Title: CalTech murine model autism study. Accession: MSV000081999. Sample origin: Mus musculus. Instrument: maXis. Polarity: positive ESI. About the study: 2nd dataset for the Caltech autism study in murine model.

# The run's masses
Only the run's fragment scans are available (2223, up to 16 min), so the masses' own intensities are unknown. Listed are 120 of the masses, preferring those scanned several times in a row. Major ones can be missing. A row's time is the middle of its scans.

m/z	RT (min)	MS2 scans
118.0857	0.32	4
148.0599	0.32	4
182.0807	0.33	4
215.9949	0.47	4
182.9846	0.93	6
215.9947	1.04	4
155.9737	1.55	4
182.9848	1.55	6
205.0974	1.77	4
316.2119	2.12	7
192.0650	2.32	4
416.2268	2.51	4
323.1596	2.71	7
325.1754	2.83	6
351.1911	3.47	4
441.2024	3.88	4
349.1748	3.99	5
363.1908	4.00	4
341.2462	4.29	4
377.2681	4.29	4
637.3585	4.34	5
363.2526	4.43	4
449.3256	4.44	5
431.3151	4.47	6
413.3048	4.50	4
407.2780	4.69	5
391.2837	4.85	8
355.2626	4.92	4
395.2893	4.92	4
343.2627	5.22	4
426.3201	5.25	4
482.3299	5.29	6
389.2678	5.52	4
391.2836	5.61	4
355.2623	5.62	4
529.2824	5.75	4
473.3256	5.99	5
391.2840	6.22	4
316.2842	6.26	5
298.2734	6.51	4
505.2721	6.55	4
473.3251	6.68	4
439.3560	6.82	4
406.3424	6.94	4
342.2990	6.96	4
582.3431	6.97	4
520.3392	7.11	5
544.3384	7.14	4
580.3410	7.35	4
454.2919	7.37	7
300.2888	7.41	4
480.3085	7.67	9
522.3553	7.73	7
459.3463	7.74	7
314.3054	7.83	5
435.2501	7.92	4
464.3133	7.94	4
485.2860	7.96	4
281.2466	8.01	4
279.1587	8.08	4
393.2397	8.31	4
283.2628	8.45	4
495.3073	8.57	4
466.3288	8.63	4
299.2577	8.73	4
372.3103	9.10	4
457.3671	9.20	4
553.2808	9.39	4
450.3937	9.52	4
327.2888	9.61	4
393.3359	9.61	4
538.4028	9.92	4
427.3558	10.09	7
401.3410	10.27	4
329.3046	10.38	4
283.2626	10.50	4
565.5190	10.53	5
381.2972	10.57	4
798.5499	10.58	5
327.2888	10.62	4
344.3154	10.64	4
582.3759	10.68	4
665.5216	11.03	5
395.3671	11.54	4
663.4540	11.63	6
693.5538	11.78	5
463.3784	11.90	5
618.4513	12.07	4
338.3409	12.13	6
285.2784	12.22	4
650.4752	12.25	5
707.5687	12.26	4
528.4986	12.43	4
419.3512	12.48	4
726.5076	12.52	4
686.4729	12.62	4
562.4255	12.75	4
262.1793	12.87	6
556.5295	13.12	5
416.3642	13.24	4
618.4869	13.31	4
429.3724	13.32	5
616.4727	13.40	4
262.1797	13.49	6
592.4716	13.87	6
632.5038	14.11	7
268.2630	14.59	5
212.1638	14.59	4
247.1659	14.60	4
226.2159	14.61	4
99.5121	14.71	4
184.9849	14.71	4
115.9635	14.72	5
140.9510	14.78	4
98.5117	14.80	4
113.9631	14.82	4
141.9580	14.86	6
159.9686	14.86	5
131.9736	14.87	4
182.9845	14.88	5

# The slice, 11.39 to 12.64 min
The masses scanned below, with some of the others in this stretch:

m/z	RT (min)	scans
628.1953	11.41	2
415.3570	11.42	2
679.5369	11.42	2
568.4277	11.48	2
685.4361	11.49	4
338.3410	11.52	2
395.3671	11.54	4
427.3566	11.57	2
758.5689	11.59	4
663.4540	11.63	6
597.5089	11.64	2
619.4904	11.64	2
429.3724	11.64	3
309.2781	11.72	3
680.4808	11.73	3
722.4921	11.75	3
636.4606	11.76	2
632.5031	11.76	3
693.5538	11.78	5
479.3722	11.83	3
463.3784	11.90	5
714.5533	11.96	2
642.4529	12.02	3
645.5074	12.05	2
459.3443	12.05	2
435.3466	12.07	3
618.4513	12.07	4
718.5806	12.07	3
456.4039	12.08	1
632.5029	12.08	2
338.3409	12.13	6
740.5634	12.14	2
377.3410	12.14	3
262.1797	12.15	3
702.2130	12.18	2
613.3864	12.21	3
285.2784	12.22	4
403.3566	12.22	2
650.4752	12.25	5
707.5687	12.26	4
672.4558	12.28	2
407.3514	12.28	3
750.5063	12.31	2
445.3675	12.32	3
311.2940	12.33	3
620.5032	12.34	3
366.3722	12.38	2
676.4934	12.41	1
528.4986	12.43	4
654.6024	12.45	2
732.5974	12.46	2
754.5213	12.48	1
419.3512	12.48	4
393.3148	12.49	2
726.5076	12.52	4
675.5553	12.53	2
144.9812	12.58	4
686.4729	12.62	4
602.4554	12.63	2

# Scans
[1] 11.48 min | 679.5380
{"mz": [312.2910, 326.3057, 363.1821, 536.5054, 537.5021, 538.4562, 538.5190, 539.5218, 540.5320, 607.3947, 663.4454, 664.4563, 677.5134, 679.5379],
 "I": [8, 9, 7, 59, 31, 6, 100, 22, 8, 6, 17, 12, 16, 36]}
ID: Composition C36H76N2O7P+; not identified further.
Peaks:
  326.3057 = C20H40NO2+
  538.4562 = C29H65NO5P+
  538.5190 = C34H68NO3+
  540.5320 = C34H70NO3+
  679.5379 = precursor

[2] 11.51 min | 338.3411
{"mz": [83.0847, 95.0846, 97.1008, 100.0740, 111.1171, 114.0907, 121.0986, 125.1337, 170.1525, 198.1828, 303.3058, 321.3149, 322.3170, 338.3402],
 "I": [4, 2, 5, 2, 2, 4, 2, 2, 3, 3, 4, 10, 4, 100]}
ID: Ion C22H44NO+, likely [M+H]+ of C22H43NO; structure open. Class: Fatty Acyls.
Peaks:
  83.0847 = C6H11+
  95.0846 = C7H11+
  97.1008 = C7H13+
  111.1171 = C8H15+
  114.0907 = C6H12NO+
  170.1525 = C10H20NO+
  321.3149 = C22H41O+
  338.3402 = precursor

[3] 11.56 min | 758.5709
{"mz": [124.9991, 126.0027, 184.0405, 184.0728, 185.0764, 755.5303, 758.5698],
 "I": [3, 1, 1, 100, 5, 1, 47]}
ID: phosphatidylcholine; PC 34:2; C42H80NO8P; [M+H]+.
Peaks:
  184.0728 = C5H15NO4P+
  758.5698 = precursor

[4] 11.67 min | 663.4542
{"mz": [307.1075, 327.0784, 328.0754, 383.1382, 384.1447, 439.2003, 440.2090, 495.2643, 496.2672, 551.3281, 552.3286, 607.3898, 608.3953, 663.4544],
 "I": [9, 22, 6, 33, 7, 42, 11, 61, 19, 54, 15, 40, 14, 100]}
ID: [M+H]+, C42H63O4P, CC(C)(C)c1ccc(OP(=O)(Oc2ccc(C(C)(C)C)cc2C(C)(C)C)Oc2ccc(C(C)(C)C)cc2C(C)(C)C)c(C(C)(C)C)c1, Tris(2,4-di-tert-butylphenyl)phosphate [level 2].
Peaks:
  383.1382 = C22H24O4P+
  439.2003 = C26H32O4P+
  440.2090 = C26H33O4P+•
  495.2643 = C30H40O4P+
  551.3281 = C34H48O4P+
  607.3898 = C38H56O4P+
  663.4544 = precursor

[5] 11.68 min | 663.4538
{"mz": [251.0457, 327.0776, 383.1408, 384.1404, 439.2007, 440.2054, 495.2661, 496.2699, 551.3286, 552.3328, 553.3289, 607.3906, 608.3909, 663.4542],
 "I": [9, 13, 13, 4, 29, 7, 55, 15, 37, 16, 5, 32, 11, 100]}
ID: C42H63O4P, seen as [M+H]+. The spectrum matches Tris(2,4-di-tert-butylphenyl)phosphate, CC(C)(C)c1ccc(OP(=O)(Oc2ccc(C(C)(C)C)cc2C(C)(C)C)Oc2ccc(C(C)(C)C)cc2C(C)(C)C)c(C(C)(C)C)c1 (MSI level 2).
Peaks:
  383.1408 = C22H24O4P+
  439.2007 = C26H32O4P+
  495.2661 = C30H40O4P+
  551.3286 = C34H48O4P+
  607.3906 = C38H56O4P+
  663.4542 = precursor

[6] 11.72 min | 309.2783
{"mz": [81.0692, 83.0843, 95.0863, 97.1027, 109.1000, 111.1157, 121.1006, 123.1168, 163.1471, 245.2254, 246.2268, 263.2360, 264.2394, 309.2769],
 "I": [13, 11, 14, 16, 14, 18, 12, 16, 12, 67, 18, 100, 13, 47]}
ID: Ion C20H37O2+, likely [M+H]+ of C20H36O2; structure open.
Peaks:
  81.0692 = C6H9+
  83.0843 = C6H11+
  109.1000 = C8H13+
  111.1157 = C8H15+
  121.1006 = C9H13+
  123.1168 = C9H15+
  163.1471 = C12H19+
  245.2254 = C18H29+
  263.2360 = C18H31O+
  309.2769 = precursor

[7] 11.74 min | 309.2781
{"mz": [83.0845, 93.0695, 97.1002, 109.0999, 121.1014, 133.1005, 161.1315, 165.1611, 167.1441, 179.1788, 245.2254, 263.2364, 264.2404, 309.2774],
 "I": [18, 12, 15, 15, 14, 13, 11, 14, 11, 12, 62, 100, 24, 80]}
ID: Ion C20H37O2+, likely [M+H]+ of C20H36O2; structure open.
Peaks:
  83.0845 = C6H11+
  93.0695 = C7H9+
  97.1002 = C7H13+
  109.0999 = C8H13+
  121.1014 = C9H13+
  133.1005 = C10H13+
  161.1315 = C12H17+
  179.1788 = C13H23+
  245.2254 = C18H29+
  263.2364 = C18H31O+
  309.2774 = precursor

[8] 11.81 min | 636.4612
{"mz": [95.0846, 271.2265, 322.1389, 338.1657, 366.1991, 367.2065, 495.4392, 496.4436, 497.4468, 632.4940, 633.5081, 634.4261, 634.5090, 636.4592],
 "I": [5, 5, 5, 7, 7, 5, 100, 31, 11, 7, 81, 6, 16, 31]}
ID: Lipid: PE 28:0 (C33H66NO8P, [M+H]+).
Peaks:
  95.0846 = C7H11+
  271.2265 = C16H31O3+
  322.1389 = C13H25NO6P+
  495.4392 = C31H59O4+
  636.4592 = precursor

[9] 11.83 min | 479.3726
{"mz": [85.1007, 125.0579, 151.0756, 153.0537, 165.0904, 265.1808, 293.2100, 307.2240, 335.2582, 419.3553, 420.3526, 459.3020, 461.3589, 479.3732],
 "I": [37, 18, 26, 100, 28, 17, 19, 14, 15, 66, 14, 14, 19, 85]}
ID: Ion C29H51O5+, likely [M+H]+ of C29H50O5; structure open.
Peaks:
  85.1007 = C6H13+
  151.0756 = C9H11O2+
  153.0537 = C8H9O3+
  165.0904 = C10H13O2+
  293.2100 = C18H29O3+
  335.2582 = C21H35O3+
  461.3589 = C29H49O4+
  479.3732 = precursor

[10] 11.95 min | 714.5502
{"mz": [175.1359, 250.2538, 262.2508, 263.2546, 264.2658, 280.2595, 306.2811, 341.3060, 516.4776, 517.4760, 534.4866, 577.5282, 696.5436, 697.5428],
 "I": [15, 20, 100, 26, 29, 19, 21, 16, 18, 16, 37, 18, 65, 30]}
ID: Composition C40H76NO9+; not identified further.
Peaks:
  175.1359 = C12H17N+•
  262.2508 = C18H32N+
  341.3060 = C24H39N+•
  516.4776 = C34H62NO2+
  517.4760 = C38H61+
  534.4866 = C34H64NO3+
  697.5428 = C40H75NO8+•

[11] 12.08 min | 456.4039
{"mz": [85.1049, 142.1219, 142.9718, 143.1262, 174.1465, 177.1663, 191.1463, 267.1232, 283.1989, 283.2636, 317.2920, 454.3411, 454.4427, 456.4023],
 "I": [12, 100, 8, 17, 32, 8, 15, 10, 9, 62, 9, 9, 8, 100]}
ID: Composition C27H54NO4+; not identified further.

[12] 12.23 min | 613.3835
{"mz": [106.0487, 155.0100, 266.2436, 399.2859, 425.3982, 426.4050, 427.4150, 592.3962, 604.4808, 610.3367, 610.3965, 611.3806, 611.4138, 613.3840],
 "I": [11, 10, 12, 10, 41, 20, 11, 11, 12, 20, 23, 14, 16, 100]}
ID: Small ions: 106.0487 C3H8NO3+. Formula: undetermined. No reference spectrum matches.

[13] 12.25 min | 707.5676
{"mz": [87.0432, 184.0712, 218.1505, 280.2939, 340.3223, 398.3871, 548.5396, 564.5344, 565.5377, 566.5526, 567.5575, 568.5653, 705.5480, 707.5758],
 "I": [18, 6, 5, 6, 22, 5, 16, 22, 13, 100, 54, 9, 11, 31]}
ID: Composition C38H80N2O7P+; not identified further. Class: Organic phosphoric acids and derivatives.
Peaks:
  87.0432 = C4H7O2+
  548.5396 = C36H70NO2+
  564.5344 = C36H70NO3+
  568.5653 = C36H74NO3+

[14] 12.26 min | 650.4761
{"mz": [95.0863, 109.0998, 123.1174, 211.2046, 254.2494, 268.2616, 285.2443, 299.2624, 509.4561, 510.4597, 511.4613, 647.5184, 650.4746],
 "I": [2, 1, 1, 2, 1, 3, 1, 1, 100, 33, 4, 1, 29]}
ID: Lipid: PE 29:0 (C34H68NO8P, [M+H]+).
Peaks:
  509.4561 = C32H61O4+
  650.4746 = precursor

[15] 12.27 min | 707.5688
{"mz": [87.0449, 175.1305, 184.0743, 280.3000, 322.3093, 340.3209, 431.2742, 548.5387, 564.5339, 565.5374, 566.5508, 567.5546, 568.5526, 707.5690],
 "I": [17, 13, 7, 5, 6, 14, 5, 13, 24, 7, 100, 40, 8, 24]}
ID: Composition C38H80N2O7P+; not identified further.
Peaks:
  280.3000 = C19H38N+
  322.3093 = C21H40NO+
  340.3209 = C21H42NO2+
  548.5387 = C36H70NO2+
  564.5339 = C36H70NO3+
  566.5508 = C36H72NO3+
  707.5690 = precursor

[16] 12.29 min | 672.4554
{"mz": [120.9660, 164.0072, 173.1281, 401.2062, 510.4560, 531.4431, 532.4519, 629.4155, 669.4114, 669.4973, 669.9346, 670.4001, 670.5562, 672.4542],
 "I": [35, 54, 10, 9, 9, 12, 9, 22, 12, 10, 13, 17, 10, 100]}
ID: Elutes with scan 14, and the two masses fit one molecule, C34H68NO8P, as [M+H]+ there and [M+Na]+ here. Probably PE 29:0, C34H68NO8P, as [M+Na]+.

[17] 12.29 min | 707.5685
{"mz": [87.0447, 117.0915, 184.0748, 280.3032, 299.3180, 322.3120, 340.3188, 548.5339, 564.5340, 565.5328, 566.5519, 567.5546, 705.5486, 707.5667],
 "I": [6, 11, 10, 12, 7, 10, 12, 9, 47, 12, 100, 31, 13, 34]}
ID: Composition C38H80N2O7P+; not identified further. Class: Organic phosphoric acids and derivatives.
Peaks:
  117.0915 = C6H13O2+
  184.0748 = C12H10NO+
  340.3188 = C21H42NO2+
  564.5340 = C36H70NO3+
  707.5667 = precursor

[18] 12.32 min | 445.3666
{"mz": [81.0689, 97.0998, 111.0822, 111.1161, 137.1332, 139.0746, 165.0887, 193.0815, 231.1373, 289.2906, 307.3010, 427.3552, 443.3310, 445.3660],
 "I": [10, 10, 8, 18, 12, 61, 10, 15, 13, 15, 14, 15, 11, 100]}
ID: Composition C29H49O3+; not identified further.
Peaks:
  81.0689 = C6H9+
  97.0998 = C7H13+
  111.1161 = C8H15+
  139.0746 = C8H11O2+
  231.1373 = C15H19O2+
  427.3552 = C29H47O2+
  445.3660 = precursor

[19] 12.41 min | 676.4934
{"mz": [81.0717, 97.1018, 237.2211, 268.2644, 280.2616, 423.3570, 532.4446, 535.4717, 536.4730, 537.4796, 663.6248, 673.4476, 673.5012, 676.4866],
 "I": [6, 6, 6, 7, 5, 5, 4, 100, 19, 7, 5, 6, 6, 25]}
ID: [M+H]+ of PE 31:1, C36H70NO8P (rule-based lipid annotation).
Peaks:
  97.1018 = C7H13+
  237.2211 = C16H29O+
  280.2616 = C18H34NO+
  423.3570 = C23H52O4P+
  532.4446 = C30H63NO4P+
  535.4717 = C34H63O4+
  676.4866 = precursor

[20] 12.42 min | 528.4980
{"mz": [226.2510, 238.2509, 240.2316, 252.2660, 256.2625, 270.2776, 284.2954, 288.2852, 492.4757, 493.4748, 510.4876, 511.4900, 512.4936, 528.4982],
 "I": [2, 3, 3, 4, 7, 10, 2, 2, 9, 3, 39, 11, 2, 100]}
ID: Ion C32H66NO4+, likely [M+H]+ of C32H65NO4; structure open.
Peaks:
  226.2510 = C15H32N+
  238.2509 = C16H32N+
  240.2316 = C15H30NO+
  256.2625 = C16H34NO+
  270.2776 = C17H36NO+
  492.4757 = C32H62NO2+
  510.4876 = C32H64NO3+
  528.4982 = precursor

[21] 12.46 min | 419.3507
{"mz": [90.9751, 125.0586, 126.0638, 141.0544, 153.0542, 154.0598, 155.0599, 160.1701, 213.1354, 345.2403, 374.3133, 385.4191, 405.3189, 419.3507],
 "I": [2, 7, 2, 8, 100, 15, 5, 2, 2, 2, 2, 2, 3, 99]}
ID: Best ion formula, uncertain: C27H47O3+. This ion alone may not settle the call.
Peaks:
  125.0586 = C7H9O2+
  141.0544 = C7H9O3+
  153.0542 = C8H9O3+
  419.3507 = precursor

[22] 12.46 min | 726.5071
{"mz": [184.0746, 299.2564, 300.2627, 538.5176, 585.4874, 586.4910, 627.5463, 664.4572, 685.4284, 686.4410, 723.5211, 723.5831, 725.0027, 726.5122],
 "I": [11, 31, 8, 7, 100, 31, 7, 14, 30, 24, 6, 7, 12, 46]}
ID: Composition C40H73NO8P+; not identified further.
Peaks:
  299.2564 = C18H35O3+
  538.5176 = C34H68NO3+
  585.4874 = C38H65O4+
  726.5122 = precursor

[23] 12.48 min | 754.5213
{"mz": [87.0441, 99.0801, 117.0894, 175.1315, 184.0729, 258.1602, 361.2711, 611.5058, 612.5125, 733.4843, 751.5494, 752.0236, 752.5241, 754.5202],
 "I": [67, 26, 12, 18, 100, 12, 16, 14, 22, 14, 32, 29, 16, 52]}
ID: Small ions: 99.0801 C6H11O+, 87.0441 C4H7O2+. Formula: undetermined. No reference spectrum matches.

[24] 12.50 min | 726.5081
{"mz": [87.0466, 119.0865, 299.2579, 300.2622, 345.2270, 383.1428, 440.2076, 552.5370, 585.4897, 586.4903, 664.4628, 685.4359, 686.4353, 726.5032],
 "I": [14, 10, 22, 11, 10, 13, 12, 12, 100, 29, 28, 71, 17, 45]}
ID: Fragments are those of a phosphatidylethanolamine. Mass fits PE 35:4, C40H72NO8P, as [M+H]+.
Peaks:
  299.2579 = C18H35O3+
  726.5032 = precursor

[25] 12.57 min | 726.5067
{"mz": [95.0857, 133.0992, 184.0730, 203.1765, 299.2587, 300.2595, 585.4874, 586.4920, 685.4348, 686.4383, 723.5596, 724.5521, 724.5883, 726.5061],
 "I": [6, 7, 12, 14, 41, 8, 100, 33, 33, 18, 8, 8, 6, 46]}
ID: Composition C40H73NO8P+; not identified further.
Peaks:
  95.0857 = C7H11+
  184.0730 = C5H15NO4P+
  299.2587 = C21H33N+•
  585.4874 = C38H65O4+
  726.5061 = precursor

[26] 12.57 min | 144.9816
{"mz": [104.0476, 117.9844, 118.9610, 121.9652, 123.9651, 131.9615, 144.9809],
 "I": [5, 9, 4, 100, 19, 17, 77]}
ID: Reads as inorganic or metal-containing ion.

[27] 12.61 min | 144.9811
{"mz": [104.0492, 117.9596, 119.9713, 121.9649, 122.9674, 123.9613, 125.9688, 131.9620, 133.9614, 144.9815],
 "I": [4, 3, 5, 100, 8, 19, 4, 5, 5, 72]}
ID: Reads as inorganic or metal-containing ion.

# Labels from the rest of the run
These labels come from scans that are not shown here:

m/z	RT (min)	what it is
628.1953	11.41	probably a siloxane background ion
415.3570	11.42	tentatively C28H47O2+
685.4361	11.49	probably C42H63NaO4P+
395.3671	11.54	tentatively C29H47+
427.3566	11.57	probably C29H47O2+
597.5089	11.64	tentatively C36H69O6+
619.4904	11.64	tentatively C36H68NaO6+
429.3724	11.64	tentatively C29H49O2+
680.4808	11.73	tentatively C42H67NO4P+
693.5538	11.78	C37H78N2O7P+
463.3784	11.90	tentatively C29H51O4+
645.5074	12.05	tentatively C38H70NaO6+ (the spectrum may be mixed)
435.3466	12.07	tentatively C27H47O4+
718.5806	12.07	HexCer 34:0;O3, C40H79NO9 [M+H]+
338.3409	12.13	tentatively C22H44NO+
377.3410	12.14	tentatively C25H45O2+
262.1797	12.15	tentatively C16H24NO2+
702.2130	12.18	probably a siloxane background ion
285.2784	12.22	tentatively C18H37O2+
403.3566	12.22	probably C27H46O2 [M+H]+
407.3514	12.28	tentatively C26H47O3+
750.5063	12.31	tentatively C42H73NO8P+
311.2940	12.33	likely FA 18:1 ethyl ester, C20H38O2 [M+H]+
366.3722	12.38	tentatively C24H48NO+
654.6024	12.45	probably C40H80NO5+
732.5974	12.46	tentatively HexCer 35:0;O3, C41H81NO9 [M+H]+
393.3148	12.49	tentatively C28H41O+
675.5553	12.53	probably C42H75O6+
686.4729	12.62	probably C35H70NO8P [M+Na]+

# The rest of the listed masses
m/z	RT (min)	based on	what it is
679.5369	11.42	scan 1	C36H76N2O7P+
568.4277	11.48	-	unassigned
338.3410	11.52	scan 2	probably C22H43NO [M+H]+
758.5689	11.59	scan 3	PC 34:2, C42H80NO8P [M+H]+
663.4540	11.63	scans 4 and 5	putatively Tris(2,4-di-tert-butylphenyl)phosphate, C42H63O4P [M+H]+, usually a lab contaminant
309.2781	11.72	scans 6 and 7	probably C20H36O2 [M+H]+
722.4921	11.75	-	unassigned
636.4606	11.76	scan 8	PE 28:0, C33H66NO8P [M+H]+
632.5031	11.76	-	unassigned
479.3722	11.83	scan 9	probably C29H50O5 [M+H]+
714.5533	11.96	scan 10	C40H76NO9+
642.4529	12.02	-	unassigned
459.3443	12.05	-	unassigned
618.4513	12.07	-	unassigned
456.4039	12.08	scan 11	probably C27H54NO4+
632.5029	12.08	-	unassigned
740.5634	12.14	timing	probably [M+Na]+ of the molecule that gives 718.5806 (HexCer 34:0;O3)
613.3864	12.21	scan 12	unassigned
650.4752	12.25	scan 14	PE 29:0, C34H68NO8P [M+H]+
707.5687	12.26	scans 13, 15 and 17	C38H80N2O7P+
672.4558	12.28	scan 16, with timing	probably [M+Na]+ of the molecule that gives 650.4752 (PE 29:0)
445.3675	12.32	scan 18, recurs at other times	C29H49O3+ (perhaps background, or a peak's tail)
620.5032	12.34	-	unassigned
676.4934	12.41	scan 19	PE 31:1, C36H70NO8P [M+H]+
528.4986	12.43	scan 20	probably C32H65NO4 [M+H]+
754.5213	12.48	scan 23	unassigned
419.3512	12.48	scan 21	tentatively C27H47O3+
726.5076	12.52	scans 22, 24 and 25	PE 35:4, C40H72NO8P [M+H]+
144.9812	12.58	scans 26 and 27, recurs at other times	probably an inorganic or metal-containing ion (perhaps background, or a peak's tail)
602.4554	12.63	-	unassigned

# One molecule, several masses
- At 12.07 min, 2 masses probably come from one molecule, HexCer 34:0;O3 (C40H79NO9): 718.5806 [M+H]+ and 740.5634 [M+Na]+.
- At 12.25 min, 2 masses probably come from one molecule, PE 29:0 (C34H68NO8P): 650.4752 [M+H]+ and 672.4558 [M+Na]+.